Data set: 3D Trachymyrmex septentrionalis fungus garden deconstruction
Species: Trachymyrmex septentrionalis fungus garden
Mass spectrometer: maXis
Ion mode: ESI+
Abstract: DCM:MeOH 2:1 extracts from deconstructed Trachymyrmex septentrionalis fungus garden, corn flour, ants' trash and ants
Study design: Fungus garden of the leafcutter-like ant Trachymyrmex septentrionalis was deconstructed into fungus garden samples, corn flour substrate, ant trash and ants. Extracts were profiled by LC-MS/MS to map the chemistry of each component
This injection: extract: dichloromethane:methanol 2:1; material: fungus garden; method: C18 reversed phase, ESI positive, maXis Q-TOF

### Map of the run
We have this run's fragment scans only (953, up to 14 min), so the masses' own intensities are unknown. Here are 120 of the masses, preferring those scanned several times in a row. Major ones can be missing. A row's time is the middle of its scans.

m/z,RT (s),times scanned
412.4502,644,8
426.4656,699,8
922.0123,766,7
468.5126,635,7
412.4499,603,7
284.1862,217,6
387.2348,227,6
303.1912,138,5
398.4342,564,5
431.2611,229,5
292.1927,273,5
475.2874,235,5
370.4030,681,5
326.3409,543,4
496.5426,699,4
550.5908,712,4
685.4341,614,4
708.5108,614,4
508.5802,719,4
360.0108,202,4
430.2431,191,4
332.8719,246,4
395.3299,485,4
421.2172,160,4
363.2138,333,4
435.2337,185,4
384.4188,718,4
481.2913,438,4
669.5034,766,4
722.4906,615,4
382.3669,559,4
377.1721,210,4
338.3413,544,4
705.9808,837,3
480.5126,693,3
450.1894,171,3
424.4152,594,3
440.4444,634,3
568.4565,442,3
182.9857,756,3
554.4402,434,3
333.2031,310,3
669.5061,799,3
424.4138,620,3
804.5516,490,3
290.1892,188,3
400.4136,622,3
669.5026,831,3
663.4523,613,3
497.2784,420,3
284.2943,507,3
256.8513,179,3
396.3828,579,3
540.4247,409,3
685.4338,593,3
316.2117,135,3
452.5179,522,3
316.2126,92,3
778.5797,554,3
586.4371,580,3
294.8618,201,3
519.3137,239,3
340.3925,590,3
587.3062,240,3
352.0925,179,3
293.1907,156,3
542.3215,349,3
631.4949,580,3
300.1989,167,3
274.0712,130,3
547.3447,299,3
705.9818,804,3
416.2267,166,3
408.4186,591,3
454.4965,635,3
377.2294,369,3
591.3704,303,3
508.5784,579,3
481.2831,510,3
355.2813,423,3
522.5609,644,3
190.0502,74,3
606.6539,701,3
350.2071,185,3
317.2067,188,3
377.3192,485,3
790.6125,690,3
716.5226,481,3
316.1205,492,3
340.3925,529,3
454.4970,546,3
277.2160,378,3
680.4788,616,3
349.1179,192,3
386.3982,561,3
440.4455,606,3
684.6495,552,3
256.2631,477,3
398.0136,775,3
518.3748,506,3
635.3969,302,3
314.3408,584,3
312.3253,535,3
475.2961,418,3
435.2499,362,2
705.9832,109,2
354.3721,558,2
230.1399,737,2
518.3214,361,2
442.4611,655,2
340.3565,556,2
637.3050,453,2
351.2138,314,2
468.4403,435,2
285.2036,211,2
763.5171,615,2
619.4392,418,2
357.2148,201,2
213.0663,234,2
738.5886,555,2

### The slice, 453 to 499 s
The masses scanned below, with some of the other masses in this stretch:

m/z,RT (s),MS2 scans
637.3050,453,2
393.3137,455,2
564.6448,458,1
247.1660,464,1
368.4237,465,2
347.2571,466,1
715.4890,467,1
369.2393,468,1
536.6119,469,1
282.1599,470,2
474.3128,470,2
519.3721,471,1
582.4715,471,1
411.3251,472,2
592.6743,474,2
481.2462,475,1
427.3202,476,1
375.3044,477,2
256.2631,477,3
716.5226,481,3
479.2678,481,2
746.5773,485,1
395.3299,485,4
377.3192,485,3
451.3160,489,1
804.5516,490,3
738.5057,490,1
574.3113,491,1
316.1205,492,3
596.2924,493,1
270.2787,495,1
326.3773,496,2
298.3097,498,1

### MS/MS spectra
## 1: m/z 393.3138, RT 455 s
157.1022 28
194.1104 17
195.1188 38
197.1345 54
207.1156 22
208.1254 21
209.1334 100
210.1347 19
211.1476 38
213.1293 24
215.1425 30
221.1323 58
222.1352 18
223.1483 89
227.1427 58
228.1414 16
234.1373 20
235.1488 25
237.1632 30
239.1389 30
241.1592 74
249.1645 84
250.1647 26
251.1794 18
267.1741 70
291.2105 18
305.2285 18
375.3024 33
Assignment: Best ion formula, uncertain: C28H41O+. Confidence 0.80.
Fragment ions: 157.1022 C12H13+ | 194.1104 C15H14+• | 195.1188 C15H15+ (loss of C13H26O) | 197.1345 C15H17+ (loss of C13H24O) | 208.1254 C16H16+• | 209.1334 C16H17+ (loss of C12H24O) | 211.1476 C16H19+ (loss of C12H22O) | 213.1293 C15H17O+ (loss of C13H24) | 215.1425 C15H19O+ (loss of C13H22) | 221.1323 C17H17+ (loss of C11H24O) | 223.1483 C17H19+ (loss of C11H22O) | 227.1427 C16H19O+ (loss of C12H22) | 235.1488 C18H19+ (loss of C10H22O) | 237.1632 C18H21+ (loss of C10H20O) | 241.1592 C17H21O+ (loss of C11H20) | 249.1645 C19H21+ (loss of C9H20O) | 251.1794 C19H23+ (loss of C9H18O) | 267.1741 C19H23O+ (loss of C9H18) | 291.2105 C22H27+ (loss of C6H14O) | 305.2285 C23H29+ (loss of C5H12O)

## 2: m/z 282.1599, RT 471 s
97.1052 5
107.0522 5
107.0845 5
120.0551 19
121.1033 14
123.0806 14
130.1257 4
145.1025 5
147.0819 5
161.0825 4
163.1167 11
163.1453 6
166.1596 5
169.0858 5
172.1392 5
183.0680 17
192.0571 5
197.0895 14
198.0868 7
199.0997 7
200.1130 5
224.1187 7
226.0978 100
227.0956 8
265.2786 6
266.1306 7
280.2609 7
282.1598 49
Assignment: C17H20N3O+; most likely C17H19N3O as [M+H]+. No structure assigned. Confidence 0.94.
Fragment ions: 120.0551 C6H6N3+ (loss of C11H14O) | 123.0806 C8H11O+ (loss of C9H9N3) | 145.1025 C11H13+ (loss of C6H7N3O) | 147.0819 C10H11O+ (loss of C7H9N3) | 183.0680 C12H9NO+• | 224.1187 C14H14N3+ (loss of C3H6O) | 226.0978 C13H12N3O+ (loss of C4H8) | 266.1306 C16H16N3O+ (loss of CH4) | 282.1598 C17H20N3O+ (precursor)
Ranked candidates for C17H19N3O [M+H]+: 2-(benzotriazol-2-yl)-6-tert-butyl-4-methylphenol, Cc1cc(-n2nc3ccccc3n2)c(O)c(C(C)(C)C)c1: 53% | 2-(benzotriazol-2-yl)-6-tert-butyl-3-methylphenol, Cc1ccc(C(C)(C)C)c(O)c1-n1nc2ccccc2n1: 5% | 2-(benzotriazol-2-yl)-4-tert-butyl-6-methylphenol, Cc1cc(C(C)(C)C)cc(-n2nc3ccccc3n2)c1O: 3% | 2-(benzotriazol-2-yl)-5-tert-butyl-4-methylphenol, Cc1cc(-n2nc3ccccc3n2)c(O)cc1C(C)(C)C: 3% | none of these: 36%

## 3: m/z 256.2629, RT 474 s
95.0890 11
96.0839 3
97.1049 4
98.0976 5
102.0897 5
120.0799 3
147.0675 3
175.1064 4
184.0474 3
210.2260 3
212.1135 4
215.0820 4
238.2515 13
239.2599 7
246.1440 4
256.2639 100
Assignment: C16H34NO+; most likely C16H33NO as [M+H]+. No structure assigned.

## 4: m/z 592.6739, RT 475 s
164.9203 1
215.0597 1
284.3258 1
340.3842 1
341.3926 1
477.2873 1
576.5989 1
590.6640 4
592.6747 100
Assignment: Ion formula C41H86N+; adduct and structure open. A better scan would help confirm this.

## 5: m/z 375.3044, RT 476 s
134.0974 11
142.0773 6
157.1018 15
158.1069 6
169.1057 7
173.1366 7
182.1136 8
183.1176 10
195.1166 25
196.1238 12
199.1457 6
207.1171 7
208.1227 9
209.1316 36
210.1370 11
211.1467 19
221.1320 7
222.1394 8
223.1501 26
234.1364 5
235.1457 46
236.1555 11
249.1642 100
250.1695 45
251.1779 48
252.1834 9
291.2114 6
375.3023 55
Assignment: Small ions: 157.1018 C12H13+, 134.0974 C9H12N+. No formula scored well. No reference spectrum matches.

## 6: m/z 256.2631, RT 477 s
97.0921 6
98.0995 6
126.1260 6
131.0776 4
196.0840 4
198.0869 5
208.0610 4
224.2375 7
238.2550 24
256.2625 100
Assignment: Ion formula C16H34NO+; adduct and structure open.

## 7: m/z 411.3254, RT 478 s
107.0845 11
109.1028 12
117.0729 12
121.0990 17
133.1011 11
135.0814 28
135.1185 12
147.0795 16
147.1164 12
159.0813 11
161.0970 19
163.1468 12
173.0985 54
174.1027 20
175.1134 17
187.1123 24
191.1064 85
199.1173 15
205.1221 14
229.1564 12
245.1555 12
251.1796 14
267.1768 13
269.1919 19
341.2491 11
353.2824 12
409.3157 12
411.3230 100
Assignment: Small ions: 135.0814 C9H11O+, 133.1011 C10H13+. No formula scored well. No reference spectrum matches.

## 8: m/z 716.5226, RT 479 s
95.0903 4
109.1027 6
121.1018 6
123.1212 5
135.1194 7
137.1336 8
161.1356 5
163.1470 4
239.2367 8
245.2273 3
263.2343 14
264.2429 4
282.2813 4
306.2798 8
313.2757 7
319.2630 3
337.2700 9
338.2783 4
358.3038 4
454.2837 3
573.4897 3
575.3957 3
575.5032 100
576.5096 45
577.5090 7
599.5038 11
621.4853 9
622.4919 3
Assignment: PE 34:2, C39H74NO8P, [M+H]+; phosphatidylethanolamine by its class-specific fragments.
Fragment ions: 121.1018 C9H13+ | 137.1336 C10H17+ | 239.2367 C16H31O+ | 282.2813 C18H36NO+ | 306.2798 C20H36NO+ | 313.2757 C19H37O3+ | 575.5032 C37H67O4+ (loss of C2H8NO4P) | 576.5096 C33H71NO4P+ (loss of C6H4O4) | 621.4853 C34H70O7P+ (loss of C5H5NO)

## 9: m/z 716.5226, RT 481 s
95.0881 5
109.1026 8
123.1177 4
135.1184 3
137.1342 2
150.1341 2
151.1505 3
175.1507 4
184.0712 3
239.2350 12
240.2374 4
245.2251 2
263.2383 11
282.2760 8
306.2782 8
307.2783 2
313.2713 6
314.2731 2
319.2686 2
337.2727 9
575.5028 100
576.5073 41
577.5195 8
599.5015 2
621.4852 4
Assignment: phosphatidylethanolamine; PE 34:2; C39H74NO8P; [M+H]+. Only the total of carbons and double bonds is known.
Fragment ions: 109.1026 C8H13+ | 123.1177 C9H15+ | 263.2383 C18H31O+ | 306.2782 C20H36NO+ | 337.2727 C21H37O3+ | 575.5028 C37H67O4+ (loss of C2H8NO4P) | 577.5195 C37H69O4+ (loss of C2H6NO4P)

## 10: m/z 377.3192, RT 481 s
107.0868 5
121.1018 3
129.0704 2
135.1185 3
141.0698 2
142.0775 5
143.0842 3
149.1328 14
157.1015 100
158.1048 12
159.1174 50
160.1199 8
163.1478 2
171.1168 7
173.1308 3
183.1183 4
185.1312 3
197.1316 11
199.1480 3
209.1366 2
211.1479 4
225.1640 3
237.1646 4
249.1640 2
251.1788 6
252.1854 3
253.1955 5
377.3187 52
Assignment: Best ion formula, uncertain: C28H41+. Confidence 0.75.
Fragment ions: 107.0868 C8H11+ | 149.1328 C11H17+ | 157.1015 C12H13+ | 159.1174 C12H15+ | 171.1168 C13H15+ | 211.1479 C16H19+ (loss of C12H22) | 251.1788 C19H23+ (loss of C9H18) | 253.1955 C19H25+ (loss of C9H16) | 377.3187 C28H41+ (precursor)

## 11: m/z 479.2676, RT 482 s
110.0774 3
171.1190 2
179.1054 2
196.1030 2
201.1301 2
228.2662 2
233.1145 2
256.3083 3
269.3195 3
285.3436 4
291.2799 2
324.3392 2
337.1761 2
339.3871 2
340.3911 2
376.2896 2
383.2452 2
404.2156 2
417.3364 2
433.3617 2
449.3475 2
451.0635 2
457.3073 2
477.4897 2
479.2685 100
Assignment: Best ion formula, uncertain: C28H41NaO3P+. This ion alone may not settle the call.

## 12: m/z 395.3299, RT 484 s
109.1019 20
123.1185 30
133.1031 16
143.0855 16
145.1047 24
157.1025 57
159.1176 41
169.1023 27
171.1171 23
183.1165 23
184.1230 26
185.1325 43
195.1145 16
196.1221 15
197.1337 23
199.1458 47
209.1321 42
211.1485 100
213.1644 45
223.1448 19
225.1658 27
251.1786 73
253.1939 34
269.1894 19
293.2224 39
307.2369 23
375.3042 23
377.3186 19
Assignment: Ion formula C28H43O+; adduct and structure open. Confidence 1.00.
Fragment ions: 109.1019 C8H13+ | 143.0855 C11H11+ | 157.1025 C12H13+ | 159.1176 C12H15+ | 169.1023 C13H13+ | 171.1171 C13H15+ | 183.1165 C14H15+ | 185.1325 C14H17+ | 197.1337 C15H17+ (loss of C13H26O) | 209.1321 C16H17+ (loss of C12H26O) | 211.1485 C16H19+ (loss of C12H24O) | 213.1644 C16H21+ (loss of C12H22O) | 225.1658 C17H21+ (loss of C11H22O) | 269.1894 C19H25O+ (loss of C9H18)
Ranked candidates: Cerevisterol, CC(C)C(C)C=CC(C)C1CCC2C3=CC(O)C4(O)CC(O)CCC4(C)C3CCC21C as [M+H-2H2O]+: 21% | ergosta-5,7,22,24(28)-tetraen-3beta-ol, C=C(C=CC(C)C1CCC2C3=CC=C4CC(O)CCC4(C)C3CCC21C)C(C)C as [M+H]+: 14% | 2beta,3beta,12alpha-trihydroxyergosta-7,22-diene, CC(C)C(C)C=CC(C)C1CCC2C3=CCC4CC(O)C(O)CC4(C)C3CC(O)C21C as [M+H-2H2O]+: 6% | none of these: 59%

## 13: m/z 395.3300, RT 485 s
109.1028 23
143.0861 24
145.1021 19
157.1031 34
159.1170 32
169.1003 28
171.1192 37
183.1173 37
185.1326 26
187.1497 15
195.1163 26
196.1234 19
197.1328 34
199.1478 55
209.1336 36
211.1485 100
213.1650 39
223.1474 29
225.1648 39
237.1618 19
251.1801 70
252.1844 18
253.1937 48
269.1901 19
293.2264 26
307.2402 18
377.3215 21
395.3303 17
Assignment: Ion formula C28H43O+; adduct and structure open. Confidence 1.00.
Fragment ions: 143.0861 C11H11+ | 145.1021 C11H13+ | 159.1170 C12H15+ | 183.1173 C14H15+ | 185.1326 C14H17+ | 187.1497 C14H19+ | 195.1163 C15H15+ | 197.1328 C15H17+ (loss of C13H26O) | 199.1478 C15H19+ (loss of C13H24O) | 209.1336 C16H17+ (loss of C12H26O) | 211.1485 C16H19+ (loss of C12H24O) | 213.1650 C16H21+ (loss of C12H22O) | 225.1648 C17H21+ (loss of C11H22O) | 251.1801 C19H23+ (loss of C9H20O) | 269.1901 C19H25O+ (loss of C9H18) | 293.2264 C22H29+ (loss of C6H14O) | 377.3215 C28H41+ (loss of H2O) | 395.3303 C28H43O+ (precursor)
Ranked candidates: Cerevisterol, CC(C)C(C)C=CC(C)C1CCC2C3=CC(O)C4(O)CC(O)CCC4(C)C3CCC21C as [M+H-2H2O]+: 21% | ergosta-5,7,22,24(28)-tetraen-3beta-ol, C=C(C=CC(C)C1CCC2C3=CC=C4CC(O)CCC4(C)C3CCC21C)C(C)C as [M+H]+: 14% | 2beta,3beta,12alpha-trihydroxyergosta-7,22-diene, CC(C)C(C)C=CC(C)C1CCC2C3=CCC4CC(O)C(O)CC4(C)C3CC(O)C21C as [M+H-2H2O]+: 6% | none of these: 59%

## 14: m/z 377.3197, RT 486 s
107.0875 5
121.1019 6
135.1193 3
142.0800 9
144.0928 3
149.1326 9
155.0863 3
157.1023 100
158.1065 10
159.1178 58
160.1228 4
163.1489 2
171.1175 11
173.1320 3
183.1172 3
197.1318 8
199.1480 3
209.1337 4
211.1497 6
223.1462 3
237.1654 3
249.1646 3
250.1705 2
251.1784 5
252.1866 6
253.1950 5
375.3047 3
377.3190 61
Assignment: Best ion formula, uncertain: C28H41+. Confidence 0.75.
Fragment ions: 121.1019 C9H13+ | 149.1326 C11H17+ | 157.1023 C12H13+ | 159.1178 C12H15+ | 171.1175 C13H15+ | 211.1497 C16H19+ (loss of C12H22) | 253.1950 C19H25+ (loss of C9H16) | 377.3190 C28H41+ (precursor)

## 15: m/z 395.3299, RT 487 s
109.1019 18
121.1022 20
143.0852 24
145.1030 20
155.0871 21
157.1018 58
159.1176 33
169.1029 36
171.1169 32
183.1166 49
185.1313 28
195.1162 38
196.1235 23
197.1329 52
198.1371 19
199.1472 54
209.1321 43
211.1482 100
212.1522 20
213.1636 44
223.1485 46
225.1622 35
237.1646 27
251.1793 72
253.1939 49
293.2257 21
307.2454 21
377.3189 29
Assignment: Ion formula C28H43O+; adduct and structure open. Confidence 1.00.
Fragment ions: 109.1019 C8H13+ | 121.1022 C9H13+ | 143.0852 C11H11+ | 155.0871 C12H11+ | 157.1018 C12H13+ | 159.1176 C12H15+ | 169.1029 C13H13+ | 171.1169 C13H15+ | 183.1166 C14H15+ | 195.1162 C15H15+ | 197.1329 C15H17+ (loss of C13H26O) | 209.1321 C16H17+ (loss of C12H26O) | 211.1482 C16H19+ (loss of C12H24O) | 213.1636 C16H21+ (loss of C12H22O) | 223.1485 C17H19+ (loss of C11H24O) | 237.1646 C18H21+ (loss of C10H22O) | 251.1793 C19H23+ (loss of C9H20O) | 293.2257 C22H29+ (loss of C6H14O)
Ranked candidates: Cerevisterol, CC(C)C(C)C=CC(C)C1CCC2C3=CC(O)C4(O)CC(O)CCC4(C)C3CCC21C as [M+H-2H2O]+: 21% | ergosta-5,7,22,24(28)-tetraen-3beta-ol, C=C(C=CC(C)C1CCC2C3=CC=C4CC(O)CCC4(C)C3CCC21C)C(C)C as [M+H]+: 14% | 2beta,3beta,12alpha-trihydroxyergosta-7,22-diene, CC(C)C(C)C=CC(C)C1CCC2C3=CCC4CC(O)C(O)CC4(C)C3CC(O)C21C as [M+H-2H2O]+: 6% | none of these: 59%

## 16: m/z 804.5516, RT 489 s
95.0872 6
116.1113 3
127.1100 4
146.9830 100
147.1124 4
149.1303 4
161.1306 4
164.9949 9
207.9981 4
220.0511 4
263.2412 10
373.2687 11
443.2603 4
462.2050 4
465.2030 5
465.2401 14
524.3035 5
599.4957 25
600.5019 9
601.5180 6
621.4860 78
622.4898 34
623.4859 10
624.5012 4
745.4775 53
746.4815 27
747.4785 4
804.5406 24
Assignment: A weak lead: PC O-36:5;O, C44H80NO8P, [M+Na]+. Confidence 0.65.
Fragment ions: 146.9830 C2H5NaO4P+ | 207.9981 C3H8NNaO6P+ | 465.2030 C22H35NaO7P+ | 745.4775 C41H71NaO8P+ (loss of C3H9N)

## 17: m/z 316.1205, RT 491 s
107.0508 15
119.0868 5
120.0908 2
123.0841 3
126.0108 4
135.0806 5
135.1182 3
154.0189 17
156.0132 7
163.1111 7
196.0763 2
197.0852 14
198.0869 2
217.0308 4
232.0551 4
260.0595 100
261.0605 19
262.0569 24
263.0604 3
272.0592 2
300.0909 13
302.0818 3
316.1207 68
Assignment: [M+H]+ of C17H18ClN3O, probably Bumetrizole, Cc1cc(-n2nc3ccc(Cl)cc3n2)c(O)c(C(C)(C)C)c1. Confidence 0.89.
Fragment ions: 119.0868 C9H11+ (loss of C8H8ClN3O) | 135.0806 C9H11O+ (loss of C8H8ClN3) | 154.0189 C8H7ClO+• | 197.0852 C10H14ClN2+ (loss of C7H5NO) | 260.0595 C13H11ClN3O+ (loss of C4H8) | 300.0909 C16H15ClN3O+ (loss of CH4) | 316.1207 C17H19ClN3O+ (precursor)
Ranked candidates for C17H18ClN3O [M+H]+: Bumetrizole, Cc1cc(-n2nc3ccc(Cl)cc3n2)c(O)c(C(C)(C)C)c1: 89% | none of these: 11%

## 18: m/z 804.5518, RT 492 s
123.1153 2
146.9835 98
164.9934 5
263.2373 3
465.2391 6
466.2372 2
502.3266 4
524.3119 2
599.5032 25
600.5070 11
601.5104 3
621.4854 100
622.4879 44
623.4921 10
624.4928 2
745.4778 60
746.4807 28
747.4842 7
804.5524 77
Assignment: A weak lead: PC 36:4, C44H80NO8P, [M+Na]+. Confidence 0.59.
Fragment ions: 164.9934 C2H7NaO5P+ | 745.4778 C41H71NaO8P+ (loss of C3H9N) | 804.5524 C44H80NNaO8P+ (precursor)

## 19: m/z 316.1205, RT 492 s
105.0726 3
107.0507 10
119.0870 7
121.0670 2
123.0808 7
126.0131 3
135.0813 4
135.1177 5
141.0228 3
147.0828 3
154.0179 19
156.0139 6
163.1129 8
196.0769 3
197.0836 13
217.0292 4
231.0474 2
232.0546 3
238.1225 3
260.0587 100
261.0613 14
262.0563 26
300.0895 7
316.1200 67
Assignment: [M+H]+ of C17H18ClN3O, probably Bumetrizole, Cc1cc(-n2nc3ccc(Cl)cc3n2)c(O)c(C(C)(C)C)c1. Confidence 0.89. Likely class: Azoles.
Fragment ions: 119.0870 C9H11+ (loss of C8H8ClN3O) | 123.0808 C8H11O+ (loss of C9H8ClN3) | 135.1177 C10H15+ (loss of C7H4ClN3O) | 154.0179 C6H5ClN3+ (loss of C11H14O) | 163.1129 C11H15O+ (loss of C6H4ClN3) | 197.0836 C10H14ClN2+ (loss of C7H5NO) | 260.0587 C13H11ClN3O+ (loss of C4H8) | 300.0895 C16H15ClN3O+ (loss of CH4) | 316.1200 C17H19ClN3O+ (precursor)
Ranked candidates for C17H18ClN3O [M+H]+: Bumetrizole, Cc1cc(-n2nc3ccc(Cl)cc3n2)c(O)c(C(C)(C)C)c1: 89% | none of these: 11%

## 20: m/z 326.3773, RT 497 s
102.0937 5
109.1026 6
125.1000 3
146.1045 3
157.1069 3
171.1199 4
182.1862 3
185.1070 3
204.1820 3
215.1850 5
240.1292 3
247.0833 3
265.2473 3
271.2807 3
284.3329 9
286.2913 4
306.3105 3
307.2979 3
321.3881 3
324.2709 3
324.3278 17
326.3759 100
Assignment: Losses from the precursor: C3H6 to 284.3329. Small ions: 109.1026 C8H13+. No formula scored well. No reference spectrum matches.

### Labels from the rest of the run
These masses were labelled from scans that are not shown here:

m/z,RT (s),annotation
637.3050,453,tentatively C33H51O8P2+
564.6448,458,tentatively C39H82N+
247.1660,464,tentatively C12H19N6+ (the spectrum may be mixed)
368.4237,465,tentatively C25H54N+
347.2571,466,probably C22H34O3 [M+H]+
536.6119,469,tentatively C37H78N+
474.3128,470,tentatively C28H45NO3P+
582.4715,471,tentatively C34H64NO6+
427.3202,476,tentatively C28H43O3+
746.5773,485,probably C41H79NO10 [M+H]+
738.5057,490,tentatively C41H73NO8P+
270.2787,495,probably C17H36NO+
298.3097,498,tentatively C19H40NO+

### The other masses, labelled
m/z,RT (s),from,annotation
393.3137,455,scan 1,tentatively C28H41O+
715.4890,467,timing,probably [2M+Na]+ of the molecule that gives 347.2571 (C22H34O3)
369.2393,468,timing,probably [M+Na]+ of the molecule that gives 347.2571 (C22H34O3)
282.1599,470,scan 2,probably C17H19N3O [M+H]+
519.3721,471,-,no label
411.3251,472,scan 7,no label
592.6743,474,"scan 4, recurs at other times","probably C41H86N+ (perhaps background, or a peak's tail)"
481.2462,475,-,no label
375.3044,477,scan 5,no label
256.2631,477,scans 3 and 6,probably C16H33NO [M+H]+
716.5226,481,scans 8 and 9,"PE 34:2, C39H74NO8P [M+H]+"
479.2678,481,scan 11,tentatively C28H41NaO3P+
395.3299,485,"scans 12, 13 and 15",C28H43O+
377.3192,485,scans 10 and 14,tentatively C28H41+
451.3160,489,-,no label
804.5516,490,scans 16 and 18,"tentatively PC O-36:5;O, C44H80NO8P [M+Na]+"
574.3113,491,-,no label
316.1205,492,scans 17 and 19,"likely Bumetrizole, C17H18ClN3O [M+H]+, usually a lab contaminant"
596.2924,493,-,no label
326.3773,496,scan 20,no label

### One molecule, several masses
- At 466 s, 3 masses probably come from one molecule, C22H34O3: 347.2571 [M+H]+, 369.2393 [M+Na]+ and 715.4890 [2M+Na]+.